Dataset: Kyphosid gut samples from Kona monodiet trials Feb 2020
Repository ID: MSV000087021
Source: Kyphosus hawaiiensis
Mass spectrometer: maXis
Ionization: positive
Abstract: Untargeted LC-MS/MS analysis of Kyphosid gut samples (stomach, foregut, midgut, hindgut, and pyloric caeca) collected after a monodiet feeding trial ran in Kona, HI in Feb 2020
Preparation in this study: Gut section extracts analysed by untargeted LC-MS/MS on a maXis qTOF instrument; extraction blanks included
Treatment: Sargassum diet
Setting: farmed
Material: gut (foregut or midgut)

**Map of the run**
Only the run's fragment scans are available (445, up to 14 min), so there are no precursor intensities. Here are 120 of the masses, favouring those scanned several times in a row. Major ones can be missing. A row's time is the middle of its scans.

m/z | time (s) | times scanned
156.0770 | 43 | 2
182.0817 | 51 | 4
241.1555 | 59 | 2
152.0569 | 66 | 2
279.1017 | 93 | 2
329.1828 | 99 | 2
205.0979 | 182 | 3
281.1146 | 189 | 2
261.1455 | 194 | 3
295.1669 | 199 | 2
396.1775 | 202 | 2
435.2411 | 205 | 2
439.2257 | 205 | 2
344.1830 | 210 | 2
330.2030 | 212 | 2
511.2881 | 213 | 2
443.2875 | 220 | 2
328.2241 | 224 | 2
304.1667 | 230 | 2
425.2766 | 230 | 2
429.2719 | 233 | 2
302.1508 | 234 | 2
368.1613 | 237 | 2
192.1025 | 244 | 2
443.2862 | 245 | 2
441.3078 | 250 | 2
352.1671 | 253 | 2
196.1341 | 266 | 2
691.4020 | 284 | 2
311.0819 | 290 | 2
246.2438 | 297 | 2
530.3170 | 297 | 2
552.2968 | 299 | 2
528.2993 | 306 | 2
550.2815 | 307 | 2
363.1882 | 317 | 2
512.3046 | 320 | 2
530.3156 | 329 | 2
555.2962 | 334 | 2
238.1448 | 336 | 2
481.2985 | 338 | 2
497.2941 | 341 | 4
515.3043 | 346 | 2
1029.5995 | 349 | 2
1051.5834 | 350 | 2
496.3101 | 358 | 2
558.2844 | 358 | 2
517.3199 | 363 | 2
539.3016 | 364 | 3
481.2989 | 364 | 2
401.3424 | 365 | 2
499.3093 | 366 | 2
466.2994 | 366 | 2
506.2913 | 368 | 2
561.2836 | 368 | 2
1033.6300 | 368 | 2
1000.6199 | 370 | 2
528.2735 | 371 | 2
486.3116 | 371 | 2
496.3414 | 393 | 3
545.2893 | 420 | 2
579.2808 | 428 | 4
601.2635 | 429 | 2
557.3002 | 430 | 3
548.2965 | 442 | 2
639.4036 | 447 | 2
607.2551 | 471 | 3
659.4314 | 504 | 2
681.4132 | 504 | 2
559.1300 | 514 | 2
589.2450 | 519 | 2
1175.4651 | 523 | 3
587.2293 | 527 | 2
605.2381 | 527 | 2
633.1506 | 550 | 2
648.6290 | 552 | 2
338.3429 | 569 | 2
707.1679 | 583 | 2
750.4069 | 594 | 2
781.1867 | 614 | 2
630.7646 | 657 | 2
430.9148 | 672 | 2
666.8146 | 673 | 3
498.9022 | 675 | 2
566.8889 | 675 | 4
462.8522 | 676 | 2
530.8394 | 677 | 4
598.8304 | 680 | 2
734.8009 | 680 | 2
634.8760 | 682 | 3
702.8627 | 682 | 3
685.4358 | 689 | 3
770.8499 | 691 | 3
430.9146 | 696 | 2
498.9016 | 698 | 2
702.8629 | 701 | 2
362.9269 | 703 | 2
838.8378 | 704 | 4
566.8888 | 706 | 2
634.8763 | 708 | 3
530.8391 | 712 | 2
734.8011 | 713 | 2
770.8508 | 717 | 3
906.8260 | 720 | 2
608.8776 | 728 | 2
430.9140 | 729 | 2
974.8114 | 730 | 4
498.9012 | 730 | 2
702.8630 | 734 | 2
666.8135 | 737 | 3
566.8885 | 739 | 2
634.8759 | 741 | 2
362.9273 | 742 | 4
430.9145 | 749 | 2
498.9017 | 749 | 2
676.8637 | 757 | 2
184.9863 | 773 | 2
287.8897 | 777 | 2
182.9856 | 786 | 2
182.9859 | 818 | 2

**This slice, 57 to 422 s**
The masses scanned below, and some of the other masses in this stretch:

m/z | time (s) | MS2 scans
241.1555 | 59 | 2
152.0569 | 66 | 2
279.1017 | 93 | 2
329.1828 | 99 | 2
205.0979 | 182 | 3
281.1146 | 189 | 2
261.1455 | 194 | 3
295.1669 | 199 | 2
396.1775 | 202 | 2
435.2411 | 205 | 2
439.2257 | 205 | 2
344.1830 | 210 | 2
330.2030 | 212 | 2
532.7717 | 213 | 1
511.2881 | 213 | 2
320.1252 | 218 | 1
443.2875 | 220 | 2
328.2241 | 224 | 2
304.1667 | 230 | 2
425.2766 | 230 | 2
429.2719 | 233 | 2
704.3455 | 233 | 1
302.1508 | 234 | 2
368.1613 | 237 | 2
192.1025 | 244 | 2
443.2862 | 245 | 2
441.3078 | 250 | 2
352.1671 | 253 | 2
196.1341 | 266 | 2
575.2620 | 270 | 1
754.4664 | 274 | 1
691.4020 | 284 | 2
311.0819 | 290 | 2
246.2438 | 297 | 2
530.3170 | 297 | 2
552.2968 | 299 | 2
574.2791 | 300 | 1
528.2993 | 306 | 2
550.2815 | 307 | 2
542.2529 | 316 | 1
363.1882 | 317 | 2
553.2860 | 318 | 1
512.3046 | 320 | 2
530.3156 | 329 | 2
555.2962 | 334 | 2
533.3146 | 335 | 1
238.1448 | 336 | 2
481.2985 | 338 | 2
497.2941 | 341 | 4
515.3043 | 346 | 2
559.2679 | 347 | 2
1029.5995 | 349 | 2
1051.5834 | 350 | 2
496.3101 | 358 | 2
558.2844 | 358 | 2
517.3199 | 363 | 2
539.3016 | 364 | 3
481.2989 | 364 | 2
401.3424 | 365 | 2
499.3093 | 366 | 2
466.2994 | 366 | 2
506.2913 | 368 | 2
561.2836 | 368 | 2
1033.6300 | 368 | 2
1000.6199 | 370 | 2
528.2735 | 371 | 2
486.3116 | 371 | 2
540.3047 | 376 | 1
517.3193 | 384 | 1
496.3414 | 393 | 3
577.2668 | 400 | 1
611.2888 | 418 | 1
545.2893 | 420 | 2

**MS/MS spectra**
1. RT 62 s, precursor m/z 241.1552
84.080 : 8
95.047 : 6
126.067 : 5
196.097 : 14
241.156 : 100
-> C12H21N2O3+; most likely C12H20N2O3 as [M+H]+. No structure assigned. (p = 0.91)

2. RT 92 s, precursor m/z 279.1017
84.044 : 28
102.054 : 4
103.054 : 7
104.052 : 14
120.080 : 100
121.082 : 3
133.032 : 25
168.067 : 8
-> Tentatively gamma-Glutamylmethionine, CSCCC(NC(=O)CCC(N)C(=O)O)C(=O)O (C10H18N2O5S, [M+H]+). (p = 0.54). Class: Carboxylic acids and derivatives.
Possible structures for C10H18N2O5S [M+H]+ (probability): gamma-Glutamylmethionine, CSCCC(NC(=O)CCC(N)C(=O)O)C(=O)O 54% | none of these 46%

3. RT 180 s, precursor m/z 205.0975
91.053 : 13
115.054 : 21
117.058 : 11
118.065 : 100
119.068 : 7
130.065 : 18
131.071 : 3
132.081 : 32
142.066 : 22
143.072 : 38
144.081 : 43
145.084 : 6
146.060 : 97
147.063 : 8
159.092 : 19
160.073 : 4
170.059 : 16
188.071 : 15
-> Level 2: Tryptophan | C11H12N2O2 | [M+H]+ | c12ccccc1[nH]cc2CC(N)C(=O)O. Class: Indoles and derivatives.

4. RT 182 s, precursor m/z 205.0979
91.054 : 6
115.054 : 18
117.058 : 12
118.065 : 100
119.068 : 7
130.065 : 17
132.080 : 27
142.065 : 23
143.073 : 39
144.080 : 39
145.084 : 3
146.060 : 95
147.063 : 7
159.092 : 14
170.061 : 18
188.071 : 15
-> C11H12N2O2, seen as [M+H]+. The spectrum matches Tryptophan, NC(Cc1c[nH]c2ccccc12)C(=O)O (MSI level 2). Class: Organoheterocyclic compounds > Indoles and derivatives.

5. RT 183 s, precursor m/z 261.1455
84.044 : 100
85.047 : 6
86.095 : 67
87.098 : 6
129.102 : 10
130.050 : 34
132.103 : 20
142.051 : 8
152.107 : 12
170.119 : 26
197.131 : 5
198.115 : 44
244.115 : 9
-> gamma-Glutamylleucine, C11H20N2O5, [M+H]+, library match (level 2). SMILES CC(C)CC(NC(=O)CCC(N)C(=O)O)C(=O)O Regioisomers cannot be ruled out by MS2. Compound class: Organic acids and derivatives > Carboxylic acids and derivatives.

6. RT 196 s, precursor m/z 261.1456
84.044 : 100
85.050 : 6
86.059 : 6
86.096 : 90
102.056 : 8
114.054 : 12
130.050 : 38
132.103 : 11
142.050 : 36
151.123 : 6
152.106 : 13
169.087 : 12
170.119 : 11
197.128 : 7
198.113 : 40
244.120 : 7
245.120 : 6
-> Neutral formula C11H20N2O5 ([M+H]+); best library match gamma-Glutamylleucine, SMILES CC(C)CC(NC(=O)CCC(N)C(=O)O)C(=O)O. Isomers are not excluded. Class: Organic acids and derivatives / Carboxylic acids and derivatives.

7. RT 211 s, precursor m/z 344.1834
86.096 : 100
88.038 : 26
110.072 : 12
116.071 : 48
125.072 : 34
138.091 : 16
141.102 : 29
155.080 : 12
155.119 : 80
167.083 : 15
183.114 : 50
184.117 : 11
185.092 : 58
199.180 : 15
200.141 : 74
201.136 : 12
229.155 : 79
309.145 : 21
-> C15H26N3O6+; most likely C15H25N3O6 as [M+H]+. No structure assigned. (p = 0.96)

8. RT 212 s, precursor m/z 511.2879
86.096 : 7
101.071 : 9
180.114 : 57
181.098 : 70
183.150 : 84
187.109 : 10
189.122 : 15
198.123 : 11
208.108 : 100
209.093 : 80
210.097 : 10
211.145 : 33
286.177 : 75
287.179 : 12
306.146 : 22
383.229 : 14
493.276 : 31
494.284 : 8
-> Losses from the precursor: H2O to 493.276. C23H39N6O7+; most likely C23H38N6O7 as [M+H]+. No structure assigned. (p = 0.89). Class: Polypeptides.
Possible structures for C23H38N6O7 [M+H]+ (probability): CC(C)CC(NC(=O)C1CCCN1C(=O)C1CCCN1C(=O)C(N)CCC(N)=O)C(=O)NCC(=O)O (in silico) 13% | CCC(C)C(NC(=O)C1CCCN1C(=O)C1CCCN1C(=O)C(N)CCC(N)=O)C(=O)NCC(=O)O (in silico) 7% | none of these 80%

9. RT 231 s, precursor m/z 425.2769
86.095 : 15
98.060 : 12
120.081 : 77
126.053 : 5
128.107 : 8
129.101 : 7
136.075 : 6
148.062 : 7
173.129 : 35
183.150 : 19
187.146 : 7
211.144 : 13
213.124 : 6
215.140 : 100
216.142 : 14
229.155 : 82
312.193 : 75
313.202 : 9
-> C21H37N4O5+; most likely C21H36N4O5 as [M+H]+. No structure assigned. (p = 0.98).
Possible structures for C21H36N4O5 [M+H]+ (probability): CCC(C)C(N)C(=O)N1CCCC1C(=O)N1CCCC1C(=O)NC(C(=O)O)C(C)C (in silico) 8% | CC(C)CC(N)C(=O)N1CCCC1C(=O)N1CCCC1C(=O)NC(C(=O)O)C(C)C (in silico) 5% | none of these 87%

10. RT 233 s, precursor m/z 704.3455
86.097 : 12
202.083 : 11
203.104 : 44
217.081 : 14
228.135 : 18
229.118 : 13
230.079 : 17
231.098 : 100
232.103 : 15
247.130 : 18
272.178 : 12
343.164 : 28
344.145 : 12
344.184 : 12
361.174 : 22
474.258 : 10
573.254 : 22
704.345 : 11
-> Fragments with one fitting formula: 86.097 C5H12N+. No formula scored well. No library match.

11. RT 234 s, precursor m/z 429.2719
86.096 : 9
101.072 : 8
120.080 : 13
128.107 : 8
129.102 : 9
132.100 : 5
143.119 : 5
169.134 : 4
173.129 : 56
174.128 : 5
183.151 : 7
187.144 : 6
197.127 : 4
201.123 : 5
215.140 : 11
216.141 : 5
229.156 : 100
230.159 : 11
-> C20H37N4O6+; most likely C20H36N4O6 as [M+H]+. No structure assigned. (p = 0.98).
Possible structures for C20H36N4O6 [M+H]+ (probability): CCC(C)C(NC(=O)C1CCCN1C(=O)C(NC(=O)C(N)C(C)O)C(C)C)C(=O)O (in silico) 7% | CC(C)CC(NC(=O)C1CCCN1C(=O)C(NC(=O)C(N)C(C)O)C(C)C)C(=O)O (in silico) 6% | none of these 87%

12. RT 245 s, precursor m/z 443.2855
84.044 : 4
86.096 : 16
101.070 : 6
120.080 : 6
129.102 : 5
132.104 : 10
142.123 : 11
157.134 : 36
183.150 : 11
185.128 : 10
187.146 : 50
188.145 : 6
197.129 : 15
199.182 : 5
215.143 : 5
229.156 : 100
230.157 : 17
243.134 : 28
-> C21H39N4O6+; most likely C21H38N4O6 as [M+H]+. No structure assigned. (p = 0.96)

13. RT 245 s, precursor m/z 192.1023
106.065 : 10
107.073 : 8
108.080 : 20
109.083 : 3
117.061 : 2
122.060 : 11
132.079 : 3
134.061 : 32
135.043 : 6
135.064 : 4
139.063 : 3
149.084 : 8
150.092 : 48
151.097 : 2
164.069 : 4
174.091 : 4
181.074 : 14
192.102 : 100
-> The ion is C11H14NO2+. (p = 1.00) Class: Pyridines and derivatives.

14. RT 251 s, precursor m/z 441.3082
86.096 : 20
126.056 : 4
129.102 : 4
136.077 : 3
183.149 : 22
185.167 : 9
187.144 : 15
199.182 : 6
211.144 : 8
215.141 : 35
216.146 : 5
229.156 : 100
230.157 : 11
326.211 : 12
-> C22H41N4O5+; most likely C22H40N4O5 as [M+H]+. No structure assigned. (p = 0.97)

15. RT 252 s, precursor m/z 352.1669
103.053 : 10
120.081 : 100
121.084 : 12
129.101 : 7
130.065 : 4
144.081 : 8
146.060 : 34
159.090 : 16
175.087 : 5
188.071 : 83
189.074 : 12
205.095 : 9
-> C20H21N3O3, seen as [M+H]+. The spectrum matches H-phe-trp-oh, NC(Cc1ccccc1)C(=O)NC(Cc1c[nH]c2ccccc12)C(=O)O (MSI level 2). Class: Organic acids and derivatives > Carboxylic acids and derivatives.

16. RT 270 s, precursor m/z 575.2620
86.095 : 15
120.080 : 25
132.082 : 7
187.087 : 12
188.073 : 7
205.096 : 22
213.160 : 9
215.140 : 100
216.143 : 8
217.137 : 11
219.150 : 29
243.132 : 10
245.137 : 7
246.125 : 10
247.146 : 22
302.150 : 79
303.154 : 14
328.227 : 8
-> C30H35N6O6+; most likely C30H34N6O6 as [M+H]+. No structure assigned. (p = 0.89). Class: Polypeptides. This scan alone may not settle the call.
Possible structures for C30H34N6O6 [M+H]+ (probability): NC(CO)C(=O)NC(Cc1c[nH]c2ccccc12)C(=O)N1CCCC1C(=O)NC(Cc1c[nH]c2ccccc12)C(=O)O (in silico) 15% | NC(Cc1c[nH]c2ccccc12)C(=O)NC(CO)C(=O)N1CCCC1C(=O)NC(Cc1c[nH]c2ccccc12)C(=O)O (in silico) 3% | none of these 82%

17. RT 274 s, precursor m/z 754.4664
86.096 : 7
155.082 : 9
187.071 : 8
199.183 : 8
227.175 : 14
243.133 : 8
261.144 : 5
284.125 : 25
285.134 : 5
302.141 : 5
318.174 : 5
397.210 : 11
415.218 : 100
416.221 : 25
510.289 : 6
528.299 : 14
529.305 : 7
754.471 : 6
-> Tentative composition C36H64N7O10+. (p = 0.69)

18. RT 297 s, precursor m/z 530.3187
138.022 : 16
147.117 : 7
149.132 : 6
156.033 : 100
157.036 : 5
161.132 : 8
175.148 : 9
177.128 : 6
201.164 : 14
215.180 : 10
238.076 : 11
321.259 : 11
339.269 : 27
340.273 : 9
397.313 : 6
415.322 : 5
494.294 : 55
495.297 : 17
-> Level 3: related to the [M+H]+ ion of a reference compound, CC(CCC(=O)NC(CCS(=O)(=O)O)C(=O)O)C1CCC2C3C(O)CC4CC(O)CCC4(C)C3CCC12C, with -CO (-27.9949 Da). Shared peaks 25, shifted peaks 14. Ion C27H48NO7S+, neutral C27H47NO7S.

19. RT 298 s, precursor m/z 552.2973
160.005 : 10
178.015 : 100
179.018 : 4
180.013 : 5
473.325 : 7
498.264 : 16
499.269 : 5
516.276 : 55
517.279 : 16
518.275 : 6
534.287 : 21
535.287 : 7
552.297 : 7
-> Elutes with scan 18, and together they fit one molecule, C27H47NO7S, as [M+H]+ there and [M+Na]+ here. So this ion is probably C27H47NNaO7S+.

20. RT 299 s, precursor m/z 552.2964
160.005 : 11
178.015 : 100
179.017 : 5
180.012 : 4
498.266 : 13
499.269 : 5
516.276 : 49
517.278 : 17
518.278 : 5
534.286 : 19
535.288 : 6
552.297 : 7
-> Comes out with scan 18, and the two masses fit one molecule, C27H47NO7S, as [M+H]+ there and [M+Na]+ here. That would make the ion C27H47NNaO7S+.

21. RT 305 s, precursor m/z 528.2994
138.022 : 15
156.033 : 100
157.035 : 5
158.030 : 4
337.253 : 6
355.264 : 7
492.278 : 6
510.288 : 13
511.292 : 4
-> C27H46NO7S+; most likely C27H45NO7S as [M+H]+. No structure assigned. (p = 0.96). Class: Steroids and steroid derivatives.
Possible structures for C27H45NO7S [M+H]+ (probability): CC(CCC(=O)NC(CO)CS(=O)(=O)O)C1CCC2C3C(=O)CC4CC(O)CCC4(C)C3CCC12C (in silico) 20% | none of these 80%

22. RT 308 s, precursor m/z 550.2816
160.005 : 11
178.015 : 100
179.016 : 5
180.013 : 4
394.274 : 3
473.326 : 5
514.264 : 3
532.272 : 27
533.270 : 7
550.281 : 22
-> Comes out with scan 21, and the two masses fit one molecule, C27H45NO7S, as [M+H]+ there and [M+Na]+ here. So this ion is probably C27H45NNaO7S+.
Possible structures for C27H45NO7S [M+Na]+ (probability): CC(CCC(=O)NC(CO)CS(=O)(=O)O)C1CCC2C3C(O)CC4CC(=O)CCC4(C)C3CCC12C (in silico) 14% | none of these 86%

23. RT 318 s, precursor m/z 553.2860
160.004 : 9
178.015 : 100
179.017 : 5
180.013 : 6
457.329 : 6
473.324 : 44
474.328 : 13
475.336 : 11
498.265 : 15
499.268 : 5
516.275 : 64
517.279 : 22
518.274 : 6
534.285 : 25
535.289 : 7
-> Tentative composition C27H46NaO8S+. Another ion of the same compound would help confirm this.

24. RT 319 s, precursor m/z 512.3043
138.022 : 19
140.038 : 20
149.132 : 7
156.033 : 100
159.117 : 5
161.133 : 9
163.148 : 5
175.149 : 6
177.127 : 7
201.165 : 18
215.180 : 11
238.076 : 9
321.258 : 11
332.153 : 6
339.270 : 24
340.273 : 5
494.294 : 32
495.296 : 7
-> Level 3: related to the [M+H-H2O]+ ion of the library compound, CC(CCC(=O)NC(CCS(=O)(=O)O)C(=O)O)C1CCC2C3C(O)CC4CC(O)CCC4(C)C3CCC12C, with -CO (-27.9949 Da). 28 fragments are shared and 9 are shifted. Ion formula C27H46NO6S+. The scaffold is a hypothesis.

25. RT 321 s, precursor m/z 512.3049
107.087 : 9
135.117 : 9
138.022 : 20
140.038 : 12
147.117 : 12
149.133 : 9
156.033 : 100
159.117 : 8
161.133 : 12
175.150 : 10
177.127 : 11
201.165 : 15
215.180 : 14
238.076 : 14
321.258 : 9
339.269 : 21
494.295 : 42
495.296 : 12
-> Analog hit: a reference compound | CC(CCC(=O)NC(CCS(=O)(=O)O)C(=O)O)C1CCC2C3C(O)CC4CC(O)CCC4(C)C3CCC12C | [M+H-H2O]+ | delta -27.9949 | -CO. 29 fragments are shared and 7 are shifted. Ion formula C27H46NO6S+. The scaffold is a hypothesis.

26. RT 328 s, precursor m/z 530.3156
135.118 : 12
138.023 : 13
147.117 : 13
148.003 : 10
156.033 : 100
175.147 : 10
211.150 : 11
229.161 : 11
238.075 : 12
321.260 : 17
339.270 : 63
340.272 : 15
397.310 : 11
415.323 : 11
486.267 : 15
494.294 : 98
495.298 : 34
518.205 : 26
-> Level 3: related to the [M+H]+ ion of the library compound, CC(CCC(=O)NC(CCS(=O)(=O)O)C(=O)O)C1CCC2C3C(O)CC4CC(O)CCC4(C)C3CCC12C, with -CO (-27.9949 Da). 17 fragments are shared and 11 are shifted. Ion C27H48NO7S+, neutral C27H47NO7S. The scaffold is a hypothesis.

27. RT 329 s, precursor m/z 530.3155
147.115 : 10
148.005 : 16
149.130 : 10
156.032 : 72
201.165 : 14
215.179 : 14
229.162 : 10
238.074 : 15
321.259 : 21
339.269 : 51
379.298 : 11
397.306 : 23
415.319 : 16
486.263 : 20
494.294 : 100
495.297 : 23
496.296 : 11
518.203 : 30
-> C27H48NO7S+; most likely C27H47NO7S as [M+H]+. No structure assigned. (p = 0.89). Class: Steroids and steroid derivatives.
Possible structures for C27H47NO7S [M+H]+ (probability): CC(CCC(=O)NC(CO)CS(=O)(=O)O)C1CCC2C3CCC4CC(O)CCC4(C)C3CC(O)C12C 13% | CC(CCC(=O)NC(CO)CS(=O)(=O)O)C1CCC2C3C(O)CC4CC(O)CCC4(C)C3CCC12C (in silico) 8% | CC(CCC(=O)NCC(O)CS(=O)(=O)O)C1CCC2C3C(O)CC4CC(O)CCC4(C)C3CCC12C (in silico) 3% | none of these 76%

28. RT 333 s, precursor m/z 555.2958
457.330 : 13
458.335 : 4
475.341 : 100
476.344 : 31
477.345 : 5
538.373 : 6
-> C27H48NaO8S+; most likely C27H48O8S as [M+Na]+. No structure assigned. (p = 0.99) Class: Steroids and steroid derivatives.

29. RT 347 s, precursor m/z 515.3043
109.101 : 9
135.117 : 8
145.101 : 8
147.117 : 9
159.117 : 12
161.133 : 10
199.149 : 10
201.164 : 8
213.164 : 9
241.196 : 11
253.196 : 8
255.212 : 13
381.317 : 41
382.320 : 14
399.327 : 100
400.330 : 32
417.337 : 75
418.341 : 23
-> The ion is C27H47O7S+. (p = 1.00) Class: Steroids and steroid derivatives.

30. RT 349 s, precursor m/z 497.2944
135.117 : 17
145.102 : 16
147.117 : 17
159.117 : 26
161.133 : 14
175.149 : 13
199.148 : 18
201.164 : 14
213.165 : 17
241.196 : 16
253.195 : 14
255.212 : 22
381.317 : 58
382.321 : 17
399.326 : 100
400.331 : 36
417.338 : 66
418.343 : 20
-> The ion is C27H45O6S+. (p = 0.99) Class: Steroids and steroid derivatives.

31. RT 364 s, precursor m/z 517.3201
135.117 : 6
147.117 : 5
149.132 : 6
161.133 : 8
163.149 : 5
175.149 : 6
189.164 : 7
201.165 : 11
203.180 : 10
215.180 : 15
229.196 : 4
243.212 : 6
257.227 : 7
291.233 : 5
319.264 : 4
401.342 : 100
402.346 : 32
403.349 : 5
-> C27H49O7S+; most likely C27H48O7S as [M+H]+. No structure assigned. (p = 0.94). Class: Steroids and steroid derivatives.
Possible structures for C27H48O7S [M+H]+ (probability): CC(CO)CCCC(C)C1CCC2C3C(O)CC4C(O)C(OS(=O)(=O)O)CCC4(C)C3CCC12C 7% | CC(CCCC(CO)COS(=O)(=O)O)C1CCC2C3C(O)CC4CC(O)CCC4(C)C3CCC12C (in silico) 7% | CC(CCCC(C)C1CCC2C3C(O)CC4C(O)C(O)CCC4(C)C3CCC12C)COS(=O)(=O)O 5% | none of these 81%

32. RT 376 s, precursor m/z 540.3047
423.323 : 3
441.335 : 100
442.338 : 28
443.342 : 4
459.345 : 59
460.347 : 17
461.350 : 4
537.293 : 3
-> Tentative composition C27H48NaO7S+. What was isolated is the M+1 isotope of that ion. (p = 0.52)

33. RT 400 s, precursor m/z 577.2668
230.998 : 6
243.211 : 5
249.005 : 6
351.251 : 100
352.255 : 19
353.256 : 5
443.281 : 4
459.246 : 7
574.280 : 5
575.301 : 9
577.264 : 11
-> A weak lead: SQMG 16:1, C25H46O11S, [M+Na]+. (p = 0.54)

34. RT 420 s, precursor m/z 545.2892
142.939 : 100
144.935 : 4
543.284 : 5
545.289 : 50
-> Tentative formulas, best first: C28H50O4PS2+, score 0.75. Top candidate: [M+H]+ of C28H49O4PS2. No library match.

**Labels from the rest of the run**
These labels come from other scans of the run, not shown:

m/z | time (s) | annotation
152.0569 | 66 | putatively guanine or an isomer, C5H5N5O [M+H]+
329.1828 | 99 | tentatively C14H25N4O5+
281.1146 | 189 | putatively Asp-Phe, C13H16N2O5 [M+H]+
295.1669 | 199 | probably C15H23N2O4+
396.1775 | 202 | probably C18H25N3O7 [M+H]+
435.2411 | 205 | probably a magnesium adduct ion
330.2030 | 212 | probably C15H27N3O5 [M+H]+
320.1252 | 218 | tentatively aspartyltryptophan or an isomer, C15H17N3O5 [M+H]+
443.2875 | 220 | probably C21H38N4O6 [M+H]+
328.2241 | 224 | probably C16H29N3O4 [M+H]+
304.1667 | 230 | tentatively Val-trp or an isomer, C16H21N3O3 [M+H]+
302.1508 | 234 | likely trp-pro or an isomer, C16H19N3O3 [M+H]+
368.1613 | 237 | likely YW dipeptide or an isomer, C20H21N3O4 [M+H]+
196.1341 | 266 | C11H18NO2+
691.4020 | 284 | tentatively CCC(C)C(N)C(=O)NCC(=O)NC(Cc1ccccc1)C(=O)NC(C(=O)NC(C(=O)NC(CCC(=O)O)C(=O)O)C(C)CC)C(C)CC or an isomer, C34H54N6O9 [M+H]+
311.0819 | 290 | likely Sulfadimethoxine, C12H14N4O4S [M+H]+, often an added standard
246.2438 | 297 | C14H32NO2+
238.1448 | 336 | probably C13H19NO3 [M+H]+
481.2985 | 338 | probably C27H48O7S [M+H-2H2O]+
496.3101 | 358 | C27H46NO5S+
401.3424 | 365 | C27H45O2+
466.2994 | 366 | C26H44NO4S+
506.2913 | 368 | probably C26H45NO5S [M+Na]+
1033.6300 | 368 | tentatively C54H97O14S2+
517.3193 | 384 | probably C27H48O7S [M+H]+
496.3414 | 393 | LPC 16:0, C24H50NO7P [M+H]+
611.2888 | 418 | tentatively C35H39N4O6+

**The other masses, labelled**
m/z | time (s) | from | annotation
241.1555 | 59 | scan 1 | probably C12H20N2O3 [M+H]+
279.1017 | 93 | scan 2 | tentatively gamma-Glutamylmethionine, C10H18N2O5S [M+H]+
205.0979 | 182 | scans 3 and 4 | putatively Tryptophan, C11H12N2O2 [M+H]+
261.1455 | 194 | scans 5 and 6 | putatively gamma-Glutamylleucine or an isomer, C11H20N2O5 [M+H]+
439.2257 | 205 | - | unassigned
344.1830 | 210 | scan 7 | probably C15H25N3O6 [M+H]+
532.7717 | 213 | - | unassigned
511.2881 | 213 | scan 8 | probably C23H38N6O7 [M+H]+
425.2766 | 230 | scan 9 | probably C21H36N4O5 [M+H]+
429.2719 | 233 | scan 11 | probably C20H36N4O6 [M+H]+
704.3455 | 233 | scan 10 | unassigned
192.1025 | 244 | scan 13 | C11H14NO2+
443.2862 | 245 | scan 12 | probably C21H38N4O6 [M+H]+
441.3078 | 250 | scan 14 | probably C22H40N4O5 [M+H]+
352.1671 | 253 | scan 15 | putatively H-phe-trp-oh, C20H21N3O3 [M+H]+
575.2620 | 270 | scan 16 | probably C30H34N6O6 [M+H]+
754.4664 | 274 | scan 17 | tentatively C36H64N7O10+
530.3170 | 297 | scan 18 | probably C27H47NO7S [M+H]+
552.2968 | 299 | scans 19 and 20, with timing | probably [M+Na]+ of the molecule that gives 530.3170 (C27H47NO7S)
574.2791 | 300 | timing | probably [M+2Na-H]+ of the molecule that gives 530.3170 (C27H47NO7S)
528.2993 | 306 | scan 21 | probably C27H45NO7S [M+H]+
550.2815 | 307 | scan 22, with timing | probably [M+Na]+ of the molecule that gives 528.2993 (C27H45NO7S)
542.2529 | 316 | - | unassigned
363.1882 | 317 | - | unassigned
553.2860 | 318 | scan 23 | tentatively C27H46NaO8S+
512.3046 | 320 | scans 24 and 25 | C27H46NO6S+
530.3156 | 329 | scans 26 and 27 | probably C27H47NO7S [M+H]+
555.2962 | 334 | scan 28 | probably C27H48O8S [M+Na]+
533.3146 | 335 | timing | probably [M+H]+ of the molecule that gives 555.2962 (C27H48O8S)
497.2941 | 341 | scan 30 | C27H45O6S+
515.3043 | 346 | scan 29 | C27H47O7S+
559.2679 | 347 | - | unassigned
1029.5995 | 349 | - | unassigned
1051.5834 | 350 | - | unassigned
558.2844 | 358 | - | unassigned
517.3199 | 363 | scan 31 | probably C27H48O7S [M+H]+
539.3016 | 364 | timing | probably [M+Na]+ of the molecule that gives 517.3199 (C27H48O7S)
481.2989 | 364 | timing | probably [M+H-2H2O]+ of the molecule that gives 517.3199 (C27H48O7S)
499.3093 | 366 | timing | probably [M+H-H2O]+ of the molecule that gives 517.3199 (C27H48O7S)
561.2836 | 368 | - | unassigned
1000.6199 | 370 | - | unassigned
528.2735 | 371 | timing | probably [M+2Na-H]+ of the molecule that gives 506.2913 (C26H45NO5S)
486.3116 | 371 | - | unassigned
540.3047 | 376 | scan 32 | perhaps an isotope peak of C27H48NaO7S+
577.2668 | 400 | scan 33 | tentatively SQMG 16:1, C25H46O11S [M+Na]+
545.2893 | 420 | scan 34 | unassigned

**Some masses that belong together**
- At 297 s, 3 masses probably come from one molecule, C27H47NO7S: 530.3170 [M+H]+, 552.2968 [M+Na]+ and 574.2791 [M+2Na-H]+.
- At 306 s, 2 masses probably come from one molecule, C27H45NO7S: 528.2993 [M+H]+ and 550.2815 [M+Na]+.
- At 334 s, 2 masses probably come from one molecule, C27H48O8S: 555.2962 [M+Na]+ and 533.3146 [M+H]+.
- At 363 s, 4 masses probably come from one molecule, C27H48O7S: 517.3199 [M+H]+, 539.3016 [M+Na]+, 499.3093 [M+H-H2O]+ and 481.2989 [M+H-2H2O]+.
- At 368 s, 2 masses probably come from one molecule, C26H45NO5S: 506.2913 [M+Na]+ and 528.2735 [M+2Na-H]+.